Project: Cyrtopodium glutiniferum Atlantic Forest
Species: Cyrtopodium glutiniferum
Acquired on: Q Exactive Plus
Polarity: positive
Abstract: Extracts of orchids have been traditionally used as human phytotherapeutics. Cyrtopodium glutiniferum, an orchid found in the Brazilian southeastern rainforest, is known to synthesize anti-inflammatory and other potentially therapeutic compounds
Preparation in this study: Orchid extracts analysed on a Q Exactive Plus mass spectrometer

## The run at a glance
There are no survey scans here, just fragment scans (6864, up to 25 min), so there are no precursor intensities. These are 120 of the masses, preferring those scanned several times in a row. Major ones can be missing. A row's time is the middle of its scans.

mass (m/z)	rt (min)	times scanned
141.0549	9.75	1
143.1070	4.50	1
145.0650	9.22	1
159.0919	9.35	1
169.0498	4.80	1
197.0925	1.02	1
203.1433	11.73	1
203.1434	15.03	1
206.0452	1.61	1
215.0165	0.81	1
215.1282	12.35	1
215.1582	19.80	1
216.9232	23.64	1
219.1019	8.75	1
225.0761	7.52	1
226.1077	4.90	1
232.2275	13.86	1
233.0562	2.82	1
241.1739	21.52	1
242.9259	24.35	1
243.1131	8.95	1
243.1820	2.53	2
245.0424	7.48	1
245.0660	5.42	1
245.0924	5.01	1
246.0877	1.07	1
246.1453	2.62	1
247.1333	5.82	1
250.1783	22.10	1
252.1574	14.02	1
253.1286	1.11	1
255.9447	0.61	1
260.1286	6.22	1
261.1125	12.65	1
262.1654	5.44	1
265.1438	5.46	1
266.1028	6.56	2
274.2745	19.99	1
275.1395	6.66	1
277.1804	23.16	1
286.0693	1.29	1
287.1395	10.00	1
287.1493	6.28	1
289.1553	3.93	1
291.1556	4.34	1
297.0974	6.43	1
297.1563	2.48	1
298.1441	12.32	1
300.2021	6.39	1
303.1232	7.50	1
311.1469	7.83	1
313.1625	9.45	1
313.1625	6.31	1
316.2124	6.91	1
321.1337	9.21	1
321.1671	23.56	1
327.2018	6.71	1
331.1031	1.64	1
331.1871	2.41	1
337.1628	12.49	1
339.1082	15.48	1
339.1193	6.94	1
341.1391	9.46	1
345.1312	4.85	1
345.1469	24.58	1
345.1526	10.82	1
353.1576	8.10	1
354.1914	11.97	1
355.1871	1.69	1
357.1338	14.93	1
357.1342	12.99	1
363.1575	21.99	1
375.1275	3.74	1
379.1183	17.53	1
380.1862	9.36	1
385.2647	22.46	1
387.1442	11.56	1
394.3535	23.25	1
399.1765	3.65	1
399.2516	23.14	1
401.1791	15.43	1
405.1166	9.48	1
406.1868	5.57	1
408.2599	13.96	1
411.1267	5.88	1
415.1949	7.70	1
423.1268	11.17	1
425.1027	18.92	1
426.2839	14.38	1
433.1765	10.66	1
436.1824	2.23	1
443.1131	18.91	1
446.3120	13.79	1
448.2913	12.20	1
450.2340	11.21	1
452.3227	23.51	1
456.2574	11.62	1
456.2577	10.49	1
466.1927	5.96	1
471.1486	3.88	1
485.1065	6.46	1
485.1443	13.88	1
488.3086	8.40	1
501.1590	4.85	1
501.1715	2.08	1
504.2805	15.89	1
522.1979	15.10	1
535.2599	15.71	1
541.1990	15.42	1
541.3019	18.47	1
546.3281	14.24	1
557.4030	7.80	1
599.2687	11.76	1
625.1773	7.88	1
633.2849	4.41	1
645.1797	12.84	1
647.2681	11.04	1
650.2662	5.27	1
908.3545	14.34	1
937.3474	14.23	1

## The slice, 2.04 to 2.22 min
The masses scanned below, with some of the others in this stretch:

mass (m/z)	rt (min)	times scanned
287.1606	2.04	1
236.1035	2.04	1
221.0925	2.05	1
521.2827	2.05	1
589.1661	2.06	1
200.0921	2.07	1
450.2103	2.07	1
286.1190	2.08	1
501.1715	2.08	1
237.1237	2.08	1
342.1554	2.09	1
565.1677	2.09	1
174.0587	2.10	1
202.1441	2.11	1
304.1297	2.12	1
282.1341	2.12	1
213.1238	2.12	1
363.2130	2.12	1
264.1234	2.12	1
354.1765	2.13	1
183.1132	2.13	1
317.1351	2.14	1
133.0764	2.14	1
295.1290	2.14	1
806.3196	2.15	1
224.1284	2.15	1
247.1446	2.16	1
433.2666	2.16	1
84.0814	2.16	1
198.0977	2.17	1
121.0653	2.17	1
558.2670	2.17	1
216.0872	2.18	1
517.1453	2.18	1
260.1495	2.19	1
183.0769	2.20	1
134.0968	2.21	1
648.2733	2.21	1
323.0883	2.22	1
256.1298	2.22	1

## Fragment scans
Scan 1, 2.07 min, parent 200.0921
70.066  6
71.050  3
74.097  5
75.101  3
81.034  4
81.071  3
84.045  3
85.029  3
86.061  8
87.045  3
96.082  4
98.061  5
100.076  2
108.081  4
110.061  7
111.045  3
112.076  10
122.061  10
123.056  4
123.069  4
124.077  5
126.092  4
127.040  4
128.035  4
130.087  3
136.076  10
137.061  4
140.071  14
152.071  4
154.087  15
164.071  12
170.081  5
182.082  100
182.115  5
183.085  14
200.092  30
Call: Composition C9H14NO4+; not identified further. Estimated probability 0.99.
Annotated peaks:
200.092 C9H14NO4+ (precursor)
182.082 C9H12NO3+
170.081 C8H12NO3+
164.071 C9H10NO2+
154.087 C8H12NO2+
152.071 C8H10NO2+
140.071 C7H10NO2+
137.061 C8H9O2+
136.076 C8H10NO+
128.035 C5H6NO3+
126.092 C7H12NO+
124.077 C7H10NO+
122.061 C7H8NO+
112.076 C6H10NO+
110.061 C6H8NO+
98.061 C5H8NO+
86.061 C4H8NO+
70.066 C4H8N+

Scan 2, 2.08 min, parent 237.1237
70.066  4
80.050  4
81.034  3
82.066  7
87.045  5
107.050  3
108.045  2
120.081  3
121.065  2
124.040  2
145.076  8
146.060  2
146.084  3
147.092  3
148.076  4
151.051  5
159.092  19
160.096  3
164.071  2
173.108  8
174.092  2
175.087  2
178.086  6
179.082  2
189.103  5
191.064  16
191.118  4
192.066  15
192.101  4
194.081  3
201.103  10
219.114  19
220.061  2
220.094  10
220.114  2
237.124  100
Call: Composition C12H17N2O3+; not identified further. Estimated probability 0.99.
Annotated peaks:
237.124 C12H17N2O3+ (precursor)
219.114 C12H15N2O2+
201.103 C12H13N2O+
192.066 C10H10NO3+
191.118 C11H15N2O+
189.103 C11H13N2O+
179.082 C9H11N2O2+
178.086 C10H12NO2+
175.087 C10H11N2O+
174.092 C11H12NO+
173.108 C11H13N2+
164.071 C9H10NO2+
159.092 C10H11N2+
151.051 C7H7N2O2+
148.076 C9H10NO+
147.092 C9H11N2+
146.084 C9H10N2+•
146.060 C9H8NO+
145.076 C9H9N2+
124.040 C6H6NO2+
121.065 C8H9O+
120.081 C8H10N+
108.045 C6H6NO+
107.050 C7H7O+
87.045 C4H7O2+
82.066 C5H8N+
81.034 C5H5O+
80.050 C5H6N+
70.066 C4H8N+

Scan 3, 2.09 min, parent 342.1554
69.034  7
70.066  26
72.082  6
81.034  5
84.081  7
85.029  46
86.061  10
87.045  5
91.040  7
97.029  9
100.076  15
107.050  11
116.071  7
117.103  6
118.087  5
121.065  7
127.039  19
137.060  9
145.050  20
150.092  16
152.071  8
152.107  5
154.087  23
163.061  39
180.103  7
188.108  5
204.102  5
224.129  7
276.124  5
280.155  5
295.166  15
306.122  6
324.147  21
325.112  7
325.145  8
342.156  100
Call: Composition C16H24NO7+; not identified further. Estimated probability 0.98.
Annotated peaks:
342.156 C16H24NO7+ (precursor)
324.147 C16H22NO6+
276.124 C15H18NO4+
224.129 C12H18NO3+
204.102 C12H14NO2+
188.108 C12H14NO+
180.103 C10H14NO2+
163.061 C6H11O5+
154.087 C8H12NO2+
152.107 C9H14NO+
152.071 C8H10NO2+
150.092 C9H12NO+
145.050 C6H9O4+
137.060 C8H9O2+
127.039 C6H7O3+
121.065 C8H9O+
118.087 C5H12NO2+
116.071 C5H10NO2+
107.050 C7H7O+
100.076 C5H10NO+
97.029 C5H5O2+
91.040 C3H7O3+
87.045 C4H7O2+
86.061 C4H8NO+
85.029 C4H5O2+
84.081 C5H10N+
81.034 C5H5O+
72.082 C4H10N+
70.066 C4H8N+
69.034 C4H5O+

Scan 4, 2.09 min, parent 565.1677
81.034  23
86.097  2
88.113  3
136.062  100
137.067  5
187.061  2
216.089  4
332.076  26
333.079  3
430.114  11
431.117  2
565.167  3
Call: C20H26N10O8P+; most likely C20H25N10O8P as [M+H]+. No structure assigned. Estimated probability 0.97. Class: Purine nucleotides.
Chance of each structure for C20H25N10O8P [M+H]+:
dApdA, Nc1ncnc2c1ncn2C1CC(O)C(COP(=O)(O)OC2CC(n3cnc4c(N)ncnc43)OC2CO)O1 (26%)
Nc1ncnc2c1ncn2C1CC(O)C(COP(=O)(O)OCC2OC(n3cnc4c(N)ncnc43)CC2O)O1 (19%)
something else (55%)
Annotated peaks:
565.167 C20H26N10O8P+ (precursor)
136.062 C5H6N5+
81.034 C5H5O+

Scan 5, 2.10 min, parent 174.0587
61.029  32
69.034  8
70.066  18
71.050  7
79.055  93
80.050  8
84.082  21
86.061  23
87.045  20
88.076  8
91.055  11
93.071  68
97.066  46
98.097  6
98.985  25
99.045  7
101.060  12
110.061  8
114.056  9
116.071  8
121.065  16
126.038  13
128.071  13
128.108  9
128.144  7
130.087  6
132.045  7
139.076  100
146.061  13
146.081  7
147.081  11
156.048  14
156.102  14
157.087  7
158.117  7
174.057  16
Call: Best ion formula, uncertain: C7H12NO2S+. Estimated probability 0.58.
Annotated peaks:
156.048 C7H10NOS+
130.087 C6H12NO2+
128.071 C6H10NO2+
126.038 C6H8NS+
116.071 C5H10NO2+
114.056 C5H8NO2+
110.061 C6H8NO+
101.060 C5H9O2+
99.045 C5H7O2+
98.097 C6H12N+
97.066 C6H9O+
93.071 C7H9+
91.055 C7H7+
88.076 C4H10NO+
87.045 C4H7O2+
86.061 C4H8NO+
84.082 C5H10N+
80.050 C5H6N+
79.055 C6H7+
71.050 C4H7O+
70.066 C4H8N+
69.034 C4H5O+
61.029 C2H5O2+

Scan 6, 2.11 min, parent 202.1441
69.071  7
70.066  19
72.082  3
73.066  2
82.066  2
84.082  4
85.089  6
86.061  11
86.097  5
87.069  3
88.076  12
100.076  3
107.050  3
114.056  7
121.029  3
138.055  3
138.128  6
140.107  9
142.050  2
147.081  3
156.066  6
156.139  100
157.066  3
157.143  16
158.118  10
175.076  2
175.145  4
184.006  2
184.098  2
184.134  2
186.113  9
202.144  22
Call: C10H20NO3+; most likely C10H19NO3 as [M+H]+. No structure assigned. Estimated probability 0.94. Class: Carboxylic acids and derivatives.
Chance of each structure for C10H19NO3 [M+H]+:
CC(=O)C(C)NC(CC(C)C)C(=O)O (in silico) (8%)
CCC(C)C(NC(C)C(C)=O)C(=O)O (in silico) (7%)
something else (85%)
Annotated peaks:
202.144 C10H20NO3+ (precursor)
186.113 C9H16NO3+
158.118 C8H16NO2+
156.139 C9H18NO+
140.107 C8H14NO+
138.128 C9H16N+
114.056 C5H8NO2+
88.076 C4H10NO+
86.097 C5H12N+
86.061 C4H8NO+
70.066 C4H8N+
69.071 C5H9+

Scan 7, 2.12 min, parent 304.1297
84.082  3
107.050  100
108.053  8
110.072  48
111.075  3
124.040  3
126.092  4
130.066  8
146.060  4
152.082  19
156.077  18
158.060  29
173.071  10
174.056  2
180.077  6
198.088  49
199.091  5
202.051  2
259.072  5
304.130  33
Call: C15H18N3O4+; most likely C15H17N3O4 as [M+H]+. No structure assigned. Estimated probability 0.93. Class: Carboxylic acids and derivatives.
Annotated peaks:
304.130 C15H18N3O4+ (precursor)
259.072 C13H11N2O4+
198.088 C8H12N3O3+
180.077 C8H10N3O2+
173.071 C10H9N2O+
158.060 C10H8NO+
156.077 C6H10N3O2+
152.082 C7H10N3O+
146.060 C9H8NO+
130.066 C9H8N+
110.072 C5H8N3+
107.050 C7H7O+

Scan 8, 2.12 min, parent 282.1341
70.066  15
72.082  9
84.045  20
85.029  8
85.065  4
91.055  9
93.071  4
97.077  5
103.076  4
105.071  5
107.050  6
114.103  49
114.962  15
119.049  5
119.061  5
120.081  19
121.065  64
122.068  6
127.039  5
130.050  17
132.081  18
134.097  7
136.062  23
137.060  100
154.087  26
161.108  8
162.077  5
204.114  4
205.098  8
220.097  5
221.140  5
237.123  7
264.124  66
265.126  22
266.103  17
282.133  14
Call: Composition C14H20NO5+; not identified further. Estimated probability 0.99.
Chance of each structure for C14H19NO5 [M+H]+:
O=C(O)CCCC(NCCc1ccc(O)cc1)C(=O)O (10%)
something else (90%)
Annotated peaks:
282.133 C14H20NO5+ (precursor)
266.103 C13H16NO5+
264.124 C14H18NO4+
220.097 C12H14NO3+
162.077 C6H12NO4+
154.087 C8H12NO2+
137.060 C8H9O2+
134.097 C9H12N+
132.081 C9H10N+
130.050 C5H8NO3+
127.039 C6H7O3+
121.065 C8H9O+
120.081 C8H10N+
119.049 C8H7O+
107.050 C7H7O+
105.071 C8H9+
103.076 C5H11O2+
93.071 C7H9+
91.055 C7H7+
85.065 C5H9O+
85.029 C4H5O2+
84.045 C4H6NO+
72.082 C4H10N+
70.066 C4H8N+

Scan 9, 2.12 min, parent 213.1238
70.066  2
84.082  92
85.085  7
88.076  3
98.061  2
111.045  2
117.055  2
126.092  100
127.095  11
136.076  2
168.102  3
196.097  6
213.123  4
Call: Composition C10H17N2O3+; not identified further. Estimated probability 0.99.
Annotated peaks:
213.123 C10H17N2O3+ (precursor)
196.097 C10H14NO3+
126.092 C7H12NO+
84.082 C5H10N+

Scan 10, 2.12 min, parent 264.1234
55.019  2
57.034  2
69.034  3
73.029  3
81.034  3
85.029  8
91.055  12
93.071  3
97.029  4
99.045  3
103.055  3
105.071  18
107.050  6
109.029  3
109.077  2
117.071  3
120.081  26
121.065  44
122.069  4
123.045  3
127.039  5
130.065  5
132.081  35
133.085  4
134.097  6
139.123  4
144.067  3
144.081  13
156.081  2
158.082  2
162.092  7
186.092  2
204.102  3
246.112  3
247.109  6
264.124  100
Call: Composition C14H18NO4+; not identified further. Estimated probability 0.99.
Annotated peaks:
264.124 C14H18NO4+ (precursor)
204.102 C12H14NO2+
186.092 C12H12NO+
162.092 C10H12NO+
158.082 C7H12NO3+
156.081 C11H10N+
144.081 C10H10N+
144.067 C6H10NO3+
134.097 C9H12N+
132.081 C9H10N+
130.065 C9H8N+
127.039 C6H7O3+
123.045 C7H7O2+
121.065 C8H9O+
120.081 C8H10N+
117.071 C9H9+
109.029 C6H5O2+
107.050 C7H7O+
105.071 C8H9+
103.055 C8H7+
99.045 C5H7O2+
97.029 C5H5O2+
93.071 C7H9+
91.055 C7H7+
85.029 C4H5O2+
81.034 C5H5O+
73.029 C3H5O2+
69.034 C4H5O+
57.034 C3H5O+
55.019 C3H3O+

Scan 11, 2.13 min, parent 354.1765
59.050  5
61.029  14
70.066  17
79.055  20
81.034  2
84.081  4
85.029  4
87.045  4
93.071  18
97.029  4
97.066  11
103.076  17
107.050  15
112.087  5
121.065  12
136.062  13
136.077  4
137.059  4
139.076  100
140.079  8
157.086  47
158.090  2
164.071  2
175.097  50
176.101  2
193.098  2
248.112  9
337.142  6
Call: C14H28NO9+; most likely C14H24O9 as [M+NH4]+. No structure assigned. Estimated probability 0.94.
Chance of each structure for C14H24O9 [M+NH4]+:
O=C(O)CC1(O)CCC(OC2OC(CO)C(O)C(O)C2O)CC1 (in silico) (9%)
O=C(O)CC1(OC2OC(CO)C(O)C(O)C2O)CCC(O)CC1 (9%)
something else (82%)
Annotated peaks:
175.097 C8H15O4+
157.086 C8H13O3+
139.076 C8H11O2+
121.065 C8H9O+
107.050 C7H7O+
103.076 C5H11O2+
97.066 C6H9O+
97.029 C5H5O2+
93.071 C7H9+
87.045 C4H7O2+
85.029 C4H5O2+
79.055 C6H7+
61.029 C2H5O2+
59.050 C3H7O+

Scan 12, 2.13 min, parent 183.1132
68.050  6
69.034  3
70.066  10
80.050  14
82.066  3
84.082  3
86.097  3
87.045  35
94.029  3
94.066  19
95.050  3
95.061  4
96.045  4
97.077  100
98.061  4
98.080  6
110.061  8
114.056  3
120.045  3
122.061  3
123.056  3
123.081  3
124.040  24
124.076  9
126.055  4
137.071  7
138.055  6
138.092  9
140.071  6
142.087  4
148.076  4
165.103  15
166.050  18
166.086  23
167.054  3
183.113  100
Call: Composition C9H15N2O2+; not identified further. Estimated probability 0.97.
Annotated peaks:
183.113 C9H15N2O2+ (precursor)
166.086 C9H12NO2+
165.103 C9H13N2O+
140.071 C7H10NO2+
138.092 C8H12NO+
138.055 C7H8NO2+
137.071 C7H9N2O+
124.076 C7H10NO+
124.040 C6H6NO2+
110.061 C6H8NO+
98.061 C5H8NO+
97.077 C5H9N2+
96.045 C5H6NO+
95.061 C5H7N2+
94.066 C6H8N+
87.045 C4H7O2+
80.050 C5H6N+
70.066 C4H8N+
68.050 C4H6N+

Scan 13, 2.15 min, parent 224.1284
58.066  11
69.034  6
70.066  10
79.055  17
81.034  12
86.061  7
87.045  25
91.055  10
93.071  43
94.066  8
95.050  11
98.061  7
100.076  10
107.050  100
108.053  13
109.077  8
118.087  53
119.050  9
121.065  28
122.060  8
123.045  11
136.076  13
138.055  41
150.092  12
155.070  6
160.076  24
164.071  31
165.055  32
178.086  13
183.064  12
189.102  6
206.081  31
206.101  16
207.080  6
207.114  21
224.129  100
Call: Composition C12H18NO3+; not identified further. Estimated probability 1.00.
Annotated peaks:
224.129 C12H18NO3+ (precursor)
178.086 C10H12NO2+
165.055 C9H9O3+
164.071 C9H10NO2+
160.076 C10H10NO+
155.070 C8H11O3+
150.092 C9H12NO+
138.055 C7H8NO2+
136.076 C8H10NO+
123.045 C7H7O2+
122.060 C7H8NO+
121.065 C8H9O+
119.050 C8H7O+
118.087 C5H12NO2+
107.050 C7H7O+
100.076 C5H10NO+
98.061 C5H8NO+
95.050 C6H7O+
94.066 C6H8N+
93.071 C7H9+
91.055 C7H7+
87.045 C4H7O2+
86.061 C4H8NO+
81.034 C5H5O+
79.055 C6H7+
70.066 C4H8N+
69.034 C4H5O+
58.066 C3H8N+

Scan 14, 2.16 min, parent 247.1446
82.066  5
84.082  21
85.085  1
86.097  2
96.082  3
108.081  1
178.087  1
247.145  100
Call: Composition C14H19N2O2+; not identified further. Estimated probability 0.99.
Annotated peaks:
247.145 C14H19N2O2+ (precursor)
96.082 C6H10N+
86.097 C5H12N+
84.082 C5H10N+
82.066 C5H8N+

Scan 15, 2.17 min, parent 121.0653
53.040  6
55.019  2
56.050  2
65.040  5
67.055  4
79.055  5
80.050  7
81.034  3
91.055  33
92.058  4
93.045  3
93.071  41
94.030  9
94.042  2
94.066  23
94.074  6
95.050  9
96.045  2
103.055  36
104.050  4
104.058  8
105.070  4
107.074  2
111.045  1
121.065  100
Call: Composition C8H9O+; not identified further. Estimated probability 1.00.
Annotated peaks:
121.065 C8H9O+ (precursor)
103.055 C8H7+
95.050 C6H7O+
93.071 C7H9+
91.055 C7H7+
81.034 C5H5O+
79.055 C6H7+
67.055 C5H7+
65.040 C5H5+
55.019 C3H3O+
53.040 C4H5+

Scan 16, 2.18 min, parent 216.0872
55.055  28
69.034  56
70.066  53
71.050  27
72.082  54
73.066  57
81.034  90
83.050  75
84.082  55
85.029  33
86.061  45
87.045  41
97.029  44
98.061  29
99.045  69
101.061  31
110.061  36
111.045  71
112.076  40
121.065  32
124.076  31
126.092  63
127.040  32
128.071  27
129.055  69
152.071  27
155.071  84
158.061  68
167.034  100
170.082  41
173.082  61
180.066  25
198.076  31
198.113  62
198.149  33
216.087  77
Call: Composition C9H14NO5+; not identified further. Estimated probability 0.98.
Annotated peaks:
216.087 C9H14NO5+ (precursor)
198.076 C9H12NO4+
180.066 C9H10NO3+
173.082 C8H13O4+
170.082 C8H12NO3+
167.034 C8H7O4+
155.071 C8H11O3+
152.071 C8H10NO2+
129.055 C6H9O3+
128.071 C6H10NO2+
127.040 C6H7O3+
126.092 C7H12NO+
124.076 C7H10NO+
121.065 C8H9O+
112.076 C6H10NO+
111.045 C6H7O2+
110.061 C6H8NO+
101.061 C5H9O2+
99.045 C5H7O2+
98.061 C5H8NO+
97.029 C5H5O2+
87.045 C4H7O2+
86.061 C4H8NO+
85.029 C4H5O2+
84.082 C5H10N+
83.050 C5H7O+
81.034 C5H5O+
73.066 C4H9O+
72.082 C4H10N+
71.050 C4H7O+
70.066 C4H8N+
69.034 C4H5O+
55.055 C4H7+

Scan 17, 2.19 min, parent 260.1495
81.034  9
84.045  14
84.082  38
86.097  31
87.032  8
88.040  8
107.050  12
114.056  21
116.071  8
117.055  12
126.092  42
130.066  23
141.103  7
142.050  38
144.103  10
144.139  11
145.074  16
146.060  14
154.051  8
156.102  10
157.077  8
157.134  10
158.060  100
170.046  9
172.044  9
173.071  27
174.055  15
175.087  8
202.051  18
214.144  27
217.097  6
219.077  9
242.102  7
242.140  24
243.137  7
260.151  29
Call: Composition C12H22NO5+; not identified further. Estimated probability 0.98.
Annotated peaks:
260.151 C12H22NO5+ (precursor)
242.140 C12H20NO4+
214.144 C11H20NO3+
158.060 C10H8NO+
156.102 C8H14NO2+
146.060 C9H8NO+
144.139 C8H18NO+
144.103 C7H14NO2+
142.050 C6H8NO3+
130.066 C9H8N+
126.092 C7H12NO+
117.055 C5H9O3+
116.071 C5H10NO2+
114.056 C5H8NO2+
107.050 C7H7O+
88.040 C3H6NO2+
86.097 C5H12N+
84.082 C5H10N+
84.045 C4H6NO+
81.034 C5H5O+

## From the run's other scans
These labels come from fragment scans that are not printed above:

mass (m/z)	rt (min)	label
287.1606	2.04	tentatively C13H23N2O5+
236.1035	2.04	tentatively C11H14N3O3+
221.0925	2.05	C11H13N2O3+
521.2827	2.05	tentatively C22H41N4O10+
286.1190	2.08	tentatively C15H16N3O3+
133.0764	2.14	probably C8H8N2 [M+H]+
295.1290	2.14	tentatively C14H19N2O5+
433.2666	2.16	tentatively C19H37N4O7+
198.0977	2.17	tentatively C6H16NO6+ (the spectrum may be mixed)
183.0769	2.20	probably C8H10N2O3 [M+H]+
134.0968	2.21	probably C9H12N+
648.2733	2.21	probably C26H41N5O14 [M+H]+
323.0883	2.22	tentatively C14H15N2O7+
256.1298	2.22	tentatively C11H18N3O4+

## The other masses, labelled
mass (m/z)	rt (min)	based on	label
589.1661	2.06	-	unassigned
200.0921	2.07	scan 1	C9H14NO4+
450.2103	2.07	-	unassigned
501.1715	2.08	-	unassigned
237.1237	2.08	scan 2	C12H17N2O3+
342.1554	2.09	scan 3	C16H24NO7+
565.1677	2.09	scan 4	probably C20H25N10O8P [M+H]+
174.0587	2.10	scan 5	tentatively C7H12NO2S+
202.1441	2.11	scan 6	probably C10H19NO3 [M+H]+
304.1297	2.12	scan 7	probably C15H17N3O4 [M+H]+
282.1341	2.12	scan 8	C14H20NO5+
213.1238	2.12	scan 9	C10H17N2O3+
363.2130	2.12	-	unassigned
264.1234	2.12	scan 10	C14H18NO4+
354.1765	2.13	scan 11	probably C14H24O9 [M+NH4]+
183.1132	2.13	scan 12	C9H15N2O2+
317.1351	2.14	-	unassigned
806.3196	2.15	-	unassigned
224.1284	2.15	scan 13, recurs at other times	C12H18NO3+ (perhaps background, or a peak's tail)
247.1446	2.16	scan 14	C14H19N2O2+
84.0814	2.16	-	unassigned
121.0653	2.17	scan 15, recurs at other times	C8H9O+ (perhaps background, or a peak's tail)
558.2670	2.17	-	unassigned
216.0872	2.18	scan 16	C9H14NO5+
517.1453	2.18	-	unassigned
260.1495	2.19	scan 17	C12H22NO5+